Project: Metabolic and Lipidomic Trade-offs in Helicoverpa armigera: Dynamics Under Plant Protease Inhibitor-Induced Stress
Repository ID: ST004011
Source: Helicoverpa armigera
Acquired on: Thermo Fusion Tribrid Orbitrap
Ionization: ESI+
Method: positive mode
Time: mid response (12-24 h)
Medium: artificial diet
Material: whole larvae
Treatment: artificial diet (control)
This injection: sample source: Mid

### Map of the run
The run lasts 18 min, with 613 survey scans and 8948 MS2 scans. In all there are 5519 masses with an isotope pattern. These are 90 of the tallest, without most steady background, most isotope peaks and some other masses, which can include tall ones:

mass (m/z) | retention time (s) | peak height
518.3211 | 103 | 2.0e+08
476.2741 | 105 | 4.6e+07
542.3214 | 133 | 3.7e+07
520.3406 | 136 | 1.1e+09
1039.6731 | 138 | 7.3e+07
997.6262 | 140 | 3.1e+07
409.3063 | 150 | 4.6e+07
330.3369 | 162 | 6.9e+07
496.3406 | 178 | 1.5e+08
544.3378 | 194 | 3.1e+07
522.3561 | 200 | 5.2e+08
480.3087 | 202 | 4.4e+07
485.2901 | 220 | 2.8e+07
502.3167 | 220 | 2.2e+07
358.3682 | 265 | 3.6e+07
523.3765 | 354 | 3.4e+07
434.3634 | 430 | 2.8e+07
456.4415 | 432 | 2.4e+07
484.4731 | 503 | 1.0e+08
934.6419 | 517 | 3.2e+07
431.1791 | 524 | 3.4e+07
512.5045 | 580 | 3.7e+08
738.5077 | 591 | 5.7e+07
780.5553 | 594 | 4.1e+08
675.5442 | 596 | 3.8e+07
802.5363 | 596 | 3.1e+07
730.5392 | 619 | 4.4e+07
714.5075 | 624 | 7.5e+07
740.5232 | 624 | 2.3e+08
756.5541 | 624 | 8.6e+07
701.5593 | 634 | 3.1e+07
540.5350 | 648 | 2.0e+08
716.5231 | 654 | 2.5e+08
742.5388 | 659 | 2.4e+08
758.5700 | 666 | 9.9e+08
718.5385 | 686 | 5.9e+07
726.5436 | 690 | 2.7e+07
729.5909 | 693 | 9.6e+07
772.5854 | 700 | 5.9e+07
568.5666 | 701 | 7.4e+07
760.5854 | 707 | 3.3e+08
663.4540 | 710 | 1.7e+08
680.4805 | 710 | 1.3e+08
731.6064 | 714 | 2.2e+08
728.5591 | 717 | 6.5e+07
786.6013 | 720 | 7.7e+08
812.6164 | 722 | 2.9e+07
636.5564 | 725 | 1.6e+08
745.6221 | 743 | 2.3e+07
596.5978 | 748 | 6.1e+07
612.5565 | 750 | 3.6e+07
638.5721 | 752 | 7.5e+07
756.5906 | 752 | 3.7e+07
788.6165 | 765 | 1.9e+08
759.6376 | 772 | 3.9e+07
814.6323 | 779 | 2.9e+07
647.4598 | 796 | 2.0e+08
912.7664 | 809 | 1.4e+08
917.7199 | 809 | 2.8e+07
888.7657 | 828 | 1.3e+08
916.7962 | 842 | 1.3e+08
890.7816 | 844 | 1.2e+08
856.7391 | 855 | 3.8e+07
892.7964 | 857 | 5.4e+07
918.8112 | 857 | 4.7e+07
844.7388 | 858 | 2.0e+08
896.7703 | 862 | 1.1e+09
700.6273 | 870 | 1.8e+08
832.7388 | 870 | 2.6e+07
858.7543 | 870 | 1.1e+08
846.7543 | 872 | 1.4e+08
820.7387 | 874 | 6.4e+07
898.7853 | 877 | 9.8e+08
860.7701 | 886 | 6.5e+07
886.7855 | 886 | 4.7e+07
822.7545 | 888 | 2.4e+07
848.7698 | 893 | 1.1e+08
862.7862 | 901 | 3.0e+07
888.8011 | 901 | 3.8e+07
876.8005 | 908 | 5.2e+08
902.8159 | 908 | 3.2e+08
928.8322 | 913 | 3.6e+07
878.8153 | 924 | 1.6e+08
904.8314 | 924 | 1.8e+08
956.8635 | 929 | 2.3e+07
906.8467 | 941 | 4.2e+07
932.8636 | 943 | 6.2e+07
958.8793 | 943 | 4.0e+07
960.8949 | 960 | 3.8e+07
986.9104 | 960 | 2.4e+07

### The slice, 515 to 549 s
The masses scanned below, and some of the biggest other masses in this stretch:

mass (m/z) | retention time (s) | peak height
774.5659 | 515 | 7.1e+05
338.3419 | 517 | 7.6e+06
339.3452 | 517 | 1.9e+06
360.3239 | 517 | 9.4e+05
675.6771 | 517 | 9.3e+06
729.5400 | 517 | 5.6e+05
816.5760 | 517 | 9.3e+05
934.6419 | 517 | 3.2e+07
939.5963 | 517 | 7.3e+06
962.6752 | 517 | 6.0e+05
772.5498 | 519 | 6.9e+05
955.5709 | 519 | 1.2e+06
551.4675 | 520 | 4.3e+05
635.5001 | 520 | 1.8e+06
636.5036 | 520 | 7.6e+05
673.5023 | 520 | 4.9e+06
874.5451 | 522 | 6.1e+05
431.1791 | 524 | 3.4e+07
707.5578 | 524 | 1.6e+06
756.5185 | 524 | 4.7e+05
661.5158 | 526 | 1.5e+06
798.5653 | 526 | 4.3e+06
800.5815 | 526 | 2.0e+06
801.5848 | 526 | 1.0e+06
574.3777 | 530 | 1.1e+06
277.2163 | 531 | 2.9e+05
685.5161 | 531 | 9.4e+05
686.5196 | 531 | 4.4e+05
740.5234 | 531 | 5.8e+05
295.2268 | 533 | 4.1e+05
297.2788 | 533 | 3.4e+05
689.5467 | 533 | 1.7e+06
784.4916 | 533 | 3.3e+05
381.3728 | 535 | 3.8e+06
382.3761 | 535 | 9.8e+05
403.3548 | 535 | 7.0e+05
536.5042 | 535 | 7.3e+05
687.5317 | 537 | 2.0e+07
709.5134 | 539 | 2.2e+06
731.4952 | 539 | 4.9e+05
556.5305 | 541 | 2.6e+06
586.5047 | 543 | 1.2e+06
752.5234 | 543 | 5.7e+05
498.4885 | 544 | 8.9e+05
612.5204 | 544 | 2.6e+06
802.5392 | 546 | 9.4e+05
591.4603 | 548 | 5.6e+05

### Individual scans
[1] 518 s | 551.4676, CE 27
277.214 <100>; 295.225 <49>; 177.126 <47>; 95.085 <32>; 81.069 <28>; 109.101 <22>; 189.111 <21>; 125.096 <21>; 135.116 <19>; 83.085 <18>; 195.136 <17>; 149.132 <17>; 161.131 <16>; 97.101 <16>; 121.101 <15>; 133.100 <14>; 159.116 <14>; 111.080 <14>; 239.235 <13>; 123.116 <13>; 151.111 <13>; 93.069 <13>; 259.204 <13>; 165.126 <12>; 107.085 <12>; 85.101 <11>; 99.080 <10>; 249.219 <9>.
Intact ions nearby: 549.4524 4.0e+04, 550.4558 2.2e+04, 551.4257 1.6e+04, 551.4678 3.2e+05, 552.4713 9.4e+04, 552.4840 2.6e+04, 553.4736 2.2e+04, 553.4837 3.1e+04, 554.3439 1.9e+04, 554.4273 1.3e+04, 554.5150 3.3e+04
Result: Ion formula probably C34H63O5+. (p = 0.71)

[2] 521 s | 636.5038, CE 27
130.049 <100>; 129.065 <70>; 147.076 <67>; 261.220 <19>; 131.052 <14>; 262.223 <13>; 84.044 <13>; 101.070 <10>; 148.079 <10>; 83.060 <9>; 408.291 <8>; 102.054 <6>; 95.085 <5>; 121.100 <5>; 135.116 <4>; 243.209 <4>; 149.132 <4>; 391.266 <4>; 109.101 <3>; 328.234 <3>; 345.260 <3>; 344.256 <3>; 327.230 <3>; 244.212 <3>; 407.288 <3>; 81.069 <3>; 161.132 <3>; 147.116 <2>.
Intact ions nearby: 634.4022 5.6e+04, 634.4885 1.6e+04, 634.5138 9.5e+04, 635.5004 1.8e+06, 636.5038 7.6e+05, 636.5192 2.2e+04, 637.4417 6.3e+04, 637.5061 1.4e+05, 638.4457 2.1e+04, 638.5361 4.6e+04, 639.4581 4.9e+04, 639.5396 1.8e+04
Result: C37H67N2O6+; most likely C37H66N2O6 as [M+H]+. No structure assigned. The selected precursor is its M+1 isotope peak. (p = 0.86)

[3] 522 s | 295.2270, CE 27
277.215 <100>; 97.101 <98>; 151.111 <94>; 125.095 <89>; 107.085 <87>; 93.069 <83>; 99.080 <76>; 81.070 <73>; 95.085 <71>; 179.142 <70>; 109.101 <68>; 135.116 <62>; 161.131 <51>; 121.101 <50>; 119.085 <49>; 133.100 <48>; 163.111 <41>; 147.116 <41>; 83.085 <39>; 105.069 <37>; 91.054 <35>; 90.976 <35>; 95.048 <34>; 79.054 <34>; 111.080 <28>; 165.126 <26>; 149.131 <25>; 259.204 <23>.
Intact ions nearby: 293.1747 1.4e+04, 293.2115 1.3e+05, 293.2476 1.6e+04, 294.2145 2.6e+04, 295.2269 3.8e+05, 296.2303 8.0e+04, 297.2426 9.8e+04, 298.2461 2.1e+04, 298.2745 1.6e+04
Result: Ion formula C18H31O3+; adduct and structure open. (p = 1.00)

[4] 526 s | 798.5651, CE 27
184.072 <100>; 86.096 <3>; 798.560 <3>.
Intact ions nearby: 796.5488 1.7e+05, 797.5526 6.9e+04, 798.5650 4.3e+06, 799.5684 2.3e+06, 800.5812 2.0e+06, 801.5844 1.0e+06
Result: [M+H]+ of PC 36:4;O, C44H80NO9P. (p = 0.98)

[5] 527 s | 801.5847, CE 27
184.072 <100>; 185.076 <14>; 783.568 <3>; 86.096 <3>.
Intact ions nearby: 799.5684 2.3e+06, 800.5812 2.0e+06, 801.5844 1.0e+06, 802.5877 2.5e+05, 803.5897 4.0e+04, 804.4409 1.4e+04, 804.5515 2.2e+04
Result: Ion formula probably C44H83NO9P+. The selected precursor is its M+1 isotope peak. (p = 0.87)

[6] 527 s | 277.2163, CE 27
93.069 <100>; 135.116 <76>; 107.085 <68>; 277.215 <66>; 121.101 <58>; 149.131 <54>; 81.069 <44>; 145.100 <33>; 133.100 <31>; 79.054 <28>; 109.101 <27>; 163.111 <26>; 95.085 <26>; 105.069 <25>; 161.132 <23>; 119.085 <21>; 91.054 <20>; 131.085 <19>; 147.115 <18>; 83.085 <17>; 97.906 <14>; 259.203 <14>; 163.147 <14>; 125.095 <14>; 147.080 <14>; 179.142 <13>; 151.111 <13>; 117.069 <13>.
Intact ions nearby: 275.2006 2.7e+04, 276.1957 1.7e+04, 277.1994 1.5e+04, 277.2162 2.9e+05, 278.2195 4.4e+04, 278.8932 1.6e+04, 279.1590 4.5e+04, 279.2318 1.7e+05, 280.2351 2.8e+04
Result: Ion formula C18H29O2+; adduct and structure open. May be an in-source fragment. (p = 1.00)

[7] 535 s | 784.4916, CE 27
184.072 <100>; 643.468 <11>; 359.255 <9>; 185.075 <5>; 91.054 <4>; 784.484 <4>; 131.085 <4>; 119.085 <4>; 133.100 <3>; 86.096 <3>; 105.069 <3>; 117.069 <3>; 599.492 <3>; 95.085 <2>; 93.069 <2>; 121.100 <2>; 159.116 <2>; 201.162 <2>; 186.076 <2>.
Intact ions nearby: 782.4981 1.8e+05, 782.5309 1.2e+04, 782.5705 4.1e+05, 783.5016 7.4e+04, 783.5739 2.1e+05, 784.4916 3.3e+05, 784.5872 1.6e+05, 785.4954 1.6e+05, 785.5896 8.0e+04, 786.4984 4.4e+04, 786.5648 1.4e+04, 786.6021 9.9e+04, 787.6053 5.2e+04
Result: Precursor loses C2H8NO4P to 643.468. Ion formula probably C45H71NO8P+. (p = 0.89)

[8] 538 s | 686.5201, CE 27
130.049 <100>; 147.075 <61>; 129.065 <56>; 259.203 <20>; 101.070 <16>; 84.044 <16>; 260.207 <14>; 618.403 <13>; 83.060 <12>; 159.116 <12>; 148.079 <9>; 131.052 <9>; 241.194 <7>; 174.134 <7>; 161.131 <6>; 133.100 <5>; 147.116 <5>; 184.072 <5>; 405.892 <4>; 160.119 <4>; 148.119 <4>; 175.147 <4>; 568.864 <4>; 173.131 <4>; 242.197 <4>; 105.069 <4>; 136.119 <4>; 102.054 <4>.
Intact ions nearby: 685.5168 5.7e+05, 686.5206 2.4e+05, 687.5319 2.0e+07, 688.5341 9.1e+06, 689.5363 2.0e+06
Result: C41H69N2O6+; most likely C41H68N2O6 as [M+H]+. No structure assigned. The selected precursor is its M+1 isotope peak. (p = 0.81)

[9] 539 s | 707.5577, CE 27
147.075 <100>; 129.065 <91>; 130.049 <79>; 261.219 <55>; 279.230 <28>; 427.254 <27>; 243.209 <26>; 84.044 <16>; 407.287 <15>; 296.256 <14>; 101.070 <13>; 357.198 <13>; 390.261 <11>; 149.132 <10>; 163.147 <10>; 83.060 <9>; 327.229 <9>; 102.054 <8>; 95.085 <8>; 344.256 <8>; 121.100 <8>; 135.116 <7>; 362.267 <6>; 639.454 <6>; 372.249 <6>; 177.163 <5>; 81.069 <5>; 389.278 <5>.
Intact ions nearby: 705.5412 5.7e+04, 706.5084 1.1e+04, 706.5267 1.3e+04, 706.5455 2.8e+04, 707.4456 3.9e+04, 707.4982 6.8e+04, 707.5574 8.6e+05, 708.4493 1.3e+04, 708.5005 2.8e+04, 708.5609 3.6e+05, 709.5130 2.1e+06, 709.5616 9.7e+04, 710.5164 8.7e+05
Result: Ion formula probably C41H75N2O7+. (p = 0.59)

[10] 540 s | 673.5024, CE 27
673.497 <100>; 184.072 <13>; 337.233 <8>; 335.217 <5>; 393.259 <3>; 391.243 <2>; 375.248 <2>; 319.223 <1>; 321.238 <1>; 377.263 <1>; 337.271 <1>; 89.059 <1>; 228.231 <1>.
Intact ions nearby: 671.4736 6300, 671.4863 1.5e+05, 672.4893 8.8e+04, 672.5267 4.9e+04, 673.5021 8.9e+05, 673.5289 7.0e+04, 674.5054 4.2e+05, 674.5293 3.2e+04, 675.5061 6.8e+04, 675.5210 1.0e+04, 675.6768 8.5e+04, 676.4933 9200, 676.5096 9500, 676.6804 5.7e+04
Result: Formula candidates: C39H70NaO7+ 0.23.

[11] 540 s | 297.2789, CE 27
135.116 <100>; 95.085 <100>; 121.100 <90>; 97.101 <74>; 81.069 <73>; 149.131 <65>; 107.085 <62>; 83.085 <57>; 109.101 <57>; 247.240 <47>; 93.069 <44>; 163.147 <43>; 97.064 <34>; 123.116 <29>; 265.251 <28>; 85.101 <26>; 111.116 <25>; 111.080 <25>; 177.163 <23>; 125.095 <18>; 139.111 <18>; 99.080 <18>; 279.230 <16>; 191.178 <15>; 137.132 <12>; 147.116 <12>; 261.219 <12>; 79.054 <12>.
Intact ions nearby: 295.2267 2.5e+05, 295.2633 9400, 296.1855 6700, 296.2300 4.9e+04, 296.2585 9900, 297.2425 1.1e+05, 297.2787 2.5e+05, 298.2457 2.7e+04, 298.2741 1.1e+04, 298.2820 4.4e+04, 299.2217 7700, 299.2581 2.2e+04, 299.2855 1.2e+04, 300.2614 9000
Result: Precursor loses CH4O to 265.251. C19H37O2+; most likely C19H36O2 as [M+H]+. No structure assigned. (p = 0.84)

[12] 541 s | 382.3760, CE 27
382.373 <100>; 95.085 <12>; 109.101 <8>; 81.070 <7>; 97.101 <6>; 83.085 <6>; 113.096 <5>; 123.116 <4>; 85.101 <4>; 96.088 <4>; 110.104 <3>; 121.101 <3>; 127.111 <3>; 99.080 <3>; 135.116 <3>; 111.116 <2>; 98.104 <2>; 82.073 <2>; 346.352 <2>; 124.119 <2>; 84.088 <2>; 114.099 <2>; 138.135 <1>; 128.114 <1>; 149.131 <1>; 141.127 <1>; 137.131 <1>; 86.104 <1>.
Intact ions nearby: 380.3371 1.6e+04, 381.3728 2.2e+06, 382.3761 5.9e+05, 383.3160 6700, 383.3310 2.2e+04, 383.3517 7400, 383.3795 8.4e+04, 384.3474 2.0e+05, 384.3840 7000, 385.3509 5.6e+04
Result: Precursor loses 2 H2O to 346.352. C25H49O2+; most likely C25H48O2 as [M+H]+. No structure assigned. The selected precursor is its M+1 isotope peak. (p = 0.80)

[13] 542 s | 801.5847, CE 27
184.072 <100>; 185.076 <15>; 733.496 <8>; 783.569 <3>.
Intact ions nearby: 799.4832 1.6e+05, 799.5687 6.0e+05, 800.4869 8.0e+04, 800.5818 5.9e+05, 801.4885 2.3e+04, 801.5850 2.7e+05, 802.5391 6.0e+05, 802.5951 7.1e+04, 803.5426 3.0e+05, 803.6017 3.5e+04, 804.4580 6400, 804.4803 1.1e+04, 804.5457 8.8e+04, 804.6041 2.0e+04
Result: Probably PC 36:3;O, C44H82NO9P, as [M+H]+. The selected precursor is its M+1 isotope peak. (p = 0.81)

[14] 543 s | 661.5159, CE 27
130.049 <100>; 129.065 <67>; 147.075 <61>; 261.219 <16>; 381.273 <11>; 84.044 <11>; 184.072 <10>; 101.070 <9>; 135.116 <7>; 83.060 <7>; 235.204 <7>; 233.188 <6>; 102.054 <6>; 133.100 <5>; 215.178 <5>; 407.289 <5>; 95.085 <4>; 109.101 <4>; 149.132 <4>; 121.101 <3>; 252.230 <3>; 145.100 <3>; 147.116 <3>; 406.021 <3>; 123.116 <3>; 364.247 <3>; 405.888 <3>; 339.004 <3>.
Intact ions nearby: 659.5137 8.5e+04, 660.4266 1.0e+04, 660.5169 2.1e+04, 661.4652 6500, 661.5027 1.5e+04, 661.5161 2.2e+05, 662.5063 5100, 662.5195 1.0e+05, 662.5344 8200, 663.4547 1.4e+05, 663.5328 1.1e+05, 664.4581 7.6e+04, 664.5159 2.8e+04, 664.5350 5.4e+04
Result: C39H69N2O6+; most likely C39H68N2O6 as [M+H]+. No structure assigned. (p = 0.90).
Chance of each structure for C39H68N2O6 [M+H]+: CCCCCC=CCC=CCCCCCCCC(=O)OC(C=CCCCCCC)CCCCCCC(=O)NC(CCC(N)=O)C(=O)O (in silico) (9%) | CCCCCC=CCC=CC(CCCCCCC(=O)NC(CCC(N)=O)C(=O)O)OC(=O)CCCCCCCC=CCCCCCC (in silico) (6%) | something else (85%)

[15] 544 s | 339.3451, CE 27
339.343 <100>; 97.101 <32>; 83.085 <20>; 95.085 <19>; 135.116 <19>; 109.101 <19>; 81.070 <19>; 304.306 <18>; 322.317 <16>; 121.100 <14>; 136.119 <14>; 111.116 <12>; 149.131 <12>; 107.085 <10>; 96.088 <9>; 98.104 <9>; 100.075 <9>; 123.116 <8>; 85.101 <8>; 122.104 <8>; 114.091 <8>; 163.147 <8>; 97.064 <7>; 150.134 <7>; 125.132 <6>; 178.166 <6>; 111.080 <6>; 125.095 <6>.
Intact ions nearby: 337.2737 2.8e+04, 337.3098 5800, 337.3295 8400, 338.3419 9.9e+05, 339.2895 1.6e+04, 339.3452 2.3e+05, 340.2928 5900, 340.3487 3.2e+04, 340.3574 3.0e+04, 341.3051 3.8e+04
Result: Precursor loses NH3 to 322.317, H2O + NH3 to 304.306. A weak lead: FA 22:1 amide, C22H43NO, [M+H]+. The selected precursor is its M+1 isotope peak. (p = 0.91)

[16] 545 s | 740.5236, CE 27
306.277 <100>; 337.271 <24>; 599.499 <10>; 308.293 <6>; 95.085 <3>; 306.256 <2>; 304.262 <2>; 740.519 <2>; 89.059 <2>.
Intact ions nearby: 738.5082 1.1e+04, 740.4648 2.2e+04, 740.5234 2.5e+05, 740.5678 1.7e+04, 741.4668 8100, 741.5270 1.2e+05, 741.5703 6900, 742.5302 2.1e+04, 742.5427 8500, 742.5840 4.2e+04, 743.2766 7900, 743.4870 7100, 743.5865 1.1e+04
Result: Tentatively LNAPE 18:2/N-18:2, CCCCCC=CCC=CCCCCCCCC(=O)NCCOP(=O)(O)OCC(O)COC(=O)CCCCCCCC=CCC=CCCCCC or a related isomer (C41H74NO8P, [M+H]+). (p = 0.70)

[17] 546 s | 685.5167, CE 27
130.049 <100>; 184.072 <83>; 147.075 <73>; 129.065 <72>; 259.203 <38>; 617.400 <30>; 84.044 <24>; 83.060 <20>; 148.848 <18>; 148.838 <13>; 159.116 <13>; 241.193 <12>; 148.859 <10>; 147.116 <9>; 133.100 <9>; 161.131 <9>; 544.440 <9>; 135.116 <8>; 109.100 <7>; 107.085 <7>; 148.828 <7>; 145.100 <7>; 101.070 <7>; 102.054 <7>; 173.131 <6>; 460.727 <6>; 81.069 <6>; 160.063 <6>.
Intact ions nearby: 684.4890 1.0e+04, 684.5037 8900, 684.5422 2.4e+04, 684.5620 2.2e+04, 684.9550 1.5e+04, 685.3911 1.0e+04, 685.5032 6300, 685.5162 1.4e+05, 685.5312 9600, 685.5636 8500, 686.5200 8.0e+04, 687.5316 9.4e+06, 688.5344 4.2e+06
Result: Low-mass fragments fit 147.075 C5H11N2O3+, 130.049 C5H8NO3+, 129.065 C5H9N2O2+, 84.044 C4H6NO+, 83.060 C4H7N2+. Commonly read as 84.044 (glutamate or glutamine fragment), though other structures fit. Formula candidates: C41H69N2O6+ 0.14.

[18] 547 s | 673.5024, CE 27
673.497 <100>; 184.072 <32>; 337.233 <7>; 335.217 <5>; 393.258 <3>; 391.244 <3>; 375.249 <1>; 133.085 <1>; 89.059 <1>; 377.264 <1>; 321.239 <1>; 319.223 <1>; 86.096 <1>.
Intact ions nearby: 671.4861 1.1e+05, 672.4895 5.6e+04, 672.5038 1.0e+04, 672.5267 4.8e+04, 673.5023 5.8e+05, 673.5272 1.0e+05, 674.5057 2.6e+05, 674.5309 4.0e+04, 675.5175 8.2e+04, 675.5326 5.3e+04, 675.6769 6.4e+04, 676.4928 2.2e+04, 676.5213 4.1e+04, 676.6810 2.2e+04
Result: Formula candidates: C39H70NaO7+ 0.39.

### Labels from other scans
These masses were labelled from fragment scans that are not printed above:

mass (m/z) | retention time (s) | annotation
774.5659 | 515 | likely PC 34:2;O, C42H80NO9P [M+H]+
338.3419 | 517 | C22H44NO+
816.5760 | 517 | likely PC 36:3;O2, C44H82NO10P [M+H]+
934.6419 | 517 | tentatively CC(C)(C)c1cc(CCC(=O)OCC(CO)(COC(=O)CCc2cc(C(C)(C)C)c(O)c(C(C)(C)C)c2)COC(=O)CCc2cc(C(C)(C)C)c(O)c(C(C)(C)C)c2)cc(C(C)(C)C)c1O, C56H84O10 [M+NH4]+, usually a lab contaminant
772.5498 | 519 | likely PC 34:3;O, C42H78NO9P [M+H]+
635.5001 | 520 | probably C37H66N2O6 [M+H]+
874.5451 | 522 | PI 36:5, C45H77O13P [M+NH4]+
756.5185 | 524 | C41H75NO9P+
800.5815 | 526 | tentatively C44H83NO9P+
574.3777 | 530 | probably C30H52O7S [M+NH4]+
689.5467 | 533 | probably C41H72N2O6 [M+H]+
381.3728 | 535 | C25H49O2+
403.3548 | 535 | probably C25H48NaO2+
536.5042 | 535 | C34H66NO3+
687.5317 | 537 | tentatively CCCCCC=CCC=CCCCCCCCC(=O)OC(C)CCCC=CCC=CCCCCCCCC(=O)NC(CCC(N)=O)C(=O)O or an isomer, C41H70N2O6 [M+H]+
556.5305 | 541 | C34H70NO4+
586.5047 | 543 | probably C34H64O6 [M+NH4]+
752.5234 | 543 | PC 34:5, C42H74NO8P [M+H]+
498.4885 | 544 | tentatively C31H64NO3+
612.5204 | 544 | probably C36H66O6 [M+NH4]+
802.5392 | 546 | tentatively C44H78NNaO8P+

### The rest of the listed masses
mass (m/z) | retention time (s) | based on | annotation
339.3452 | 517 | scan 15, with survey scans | probably an isotope peak of 338.3419
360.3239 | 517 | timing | probably [M+Na]+ of the molecule that gives 338.3419 (C22H43NO)
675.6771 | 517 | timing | probably [2M+H]+ of the molecule that gives 338.3419 (C22H43NO)
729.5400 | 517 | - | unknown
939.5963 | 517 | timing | probably [M+Na]+ of the molecule that gives 934.6419 (C56H84O10), usually a lab contaminant
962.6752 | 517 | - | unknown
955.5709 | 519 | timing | probably [M+K]+ of the molecule that gives 934.6419 (C56H84O10), usually a lab contaminant
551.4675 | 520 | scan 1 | tentatively C34H63O5+
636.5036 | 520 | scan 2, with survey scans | probably an isotope peak of 635.5001
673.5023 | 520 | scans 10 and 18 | unknown
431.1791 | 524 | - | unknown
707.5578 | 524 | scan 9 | tentatively C41H75N2O7+
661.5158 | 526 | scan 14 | probably C39H68N2O6 [M+H]+
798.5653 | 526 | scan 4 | PC 36:4;O, C44H80NO9P [M+H]+
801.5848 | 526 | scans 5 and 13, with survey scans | probably an isotope peak of 800.5815
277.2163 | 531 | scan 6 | C18H29O2+
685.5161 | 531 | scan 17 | unknown
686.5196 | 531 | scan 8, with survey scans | probably an isotope peak of 685.5161
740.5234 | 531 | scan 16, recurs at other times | tentatively LNAPE 18:2/N-18:2 or an isomer, C41H74NO8P [M+H]+ (perhaps background, or a peak's tail)
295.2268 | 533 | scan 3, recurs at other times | C18H31O3+ (perhaps background, or a peak's tail)
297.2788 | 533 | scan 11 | probably C19H36O2 [M+H]+
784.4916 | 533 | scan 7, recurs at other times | tentatively C45H71NO8P+ (perhaps background, or a peak's tail)
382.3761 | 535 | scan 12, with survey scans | probably an isotope peak of 381.3728
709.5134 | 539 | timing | probably [M+Na]+ of the molecule that gives 687.5317 (C41H70N2O6)
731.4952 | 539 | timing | probably [M+2Na-H]+ of the molecule that gives 687.5317 (C41H70N2O6)
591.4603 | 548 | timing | probably [M+Na]+ of the molecule that gives 586.5047 (C34H64O6)

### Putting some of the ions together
- At 517 s, 3 masses probably come from one molecule, tentatively CC(C)(C)c1cc(CCC(=O)OCC(CO)(COC(=O)CCc2cc(C(C)(C)C)c(O)c(C(C)(C)C)c2)COC(=O)CCc2cc(C(C)(C)C)c(O)c(C(C)(C)C)c2)cc(C(C)(C)C)c1O (C56H84O10), usually a lab contaminant: 934.6419 [M+NH4]+, 939.5963 [M+Na]+ and 955.5709 [M+K]+.
- At 517 s, 3 masses probably come from one molecule, C22H43NO: 338.3419 [M+H]+, 360.3239 [M+Na]+ and 675.6771 [2M+H]+.
- At 537 s, 3 masses probably come from one molecule, tentatively CCCCCC=CCC=CCCCCCCCC(=O)OC(C)CCCC=CCC=CCCCCCCCC(=O)NC(CCC(N)=O)C(=O)O or an isomer (C41H70N2O6): 687.5317 [M+H]+, 709.5134 [M+Na]+ and 731.4952 [M+2Na-H]+.
- At 543 s, 2 masses probably come from one molecule, C34H64O6: 586.5047 [M+NH4]+ and 591.4603 [M+Na]+.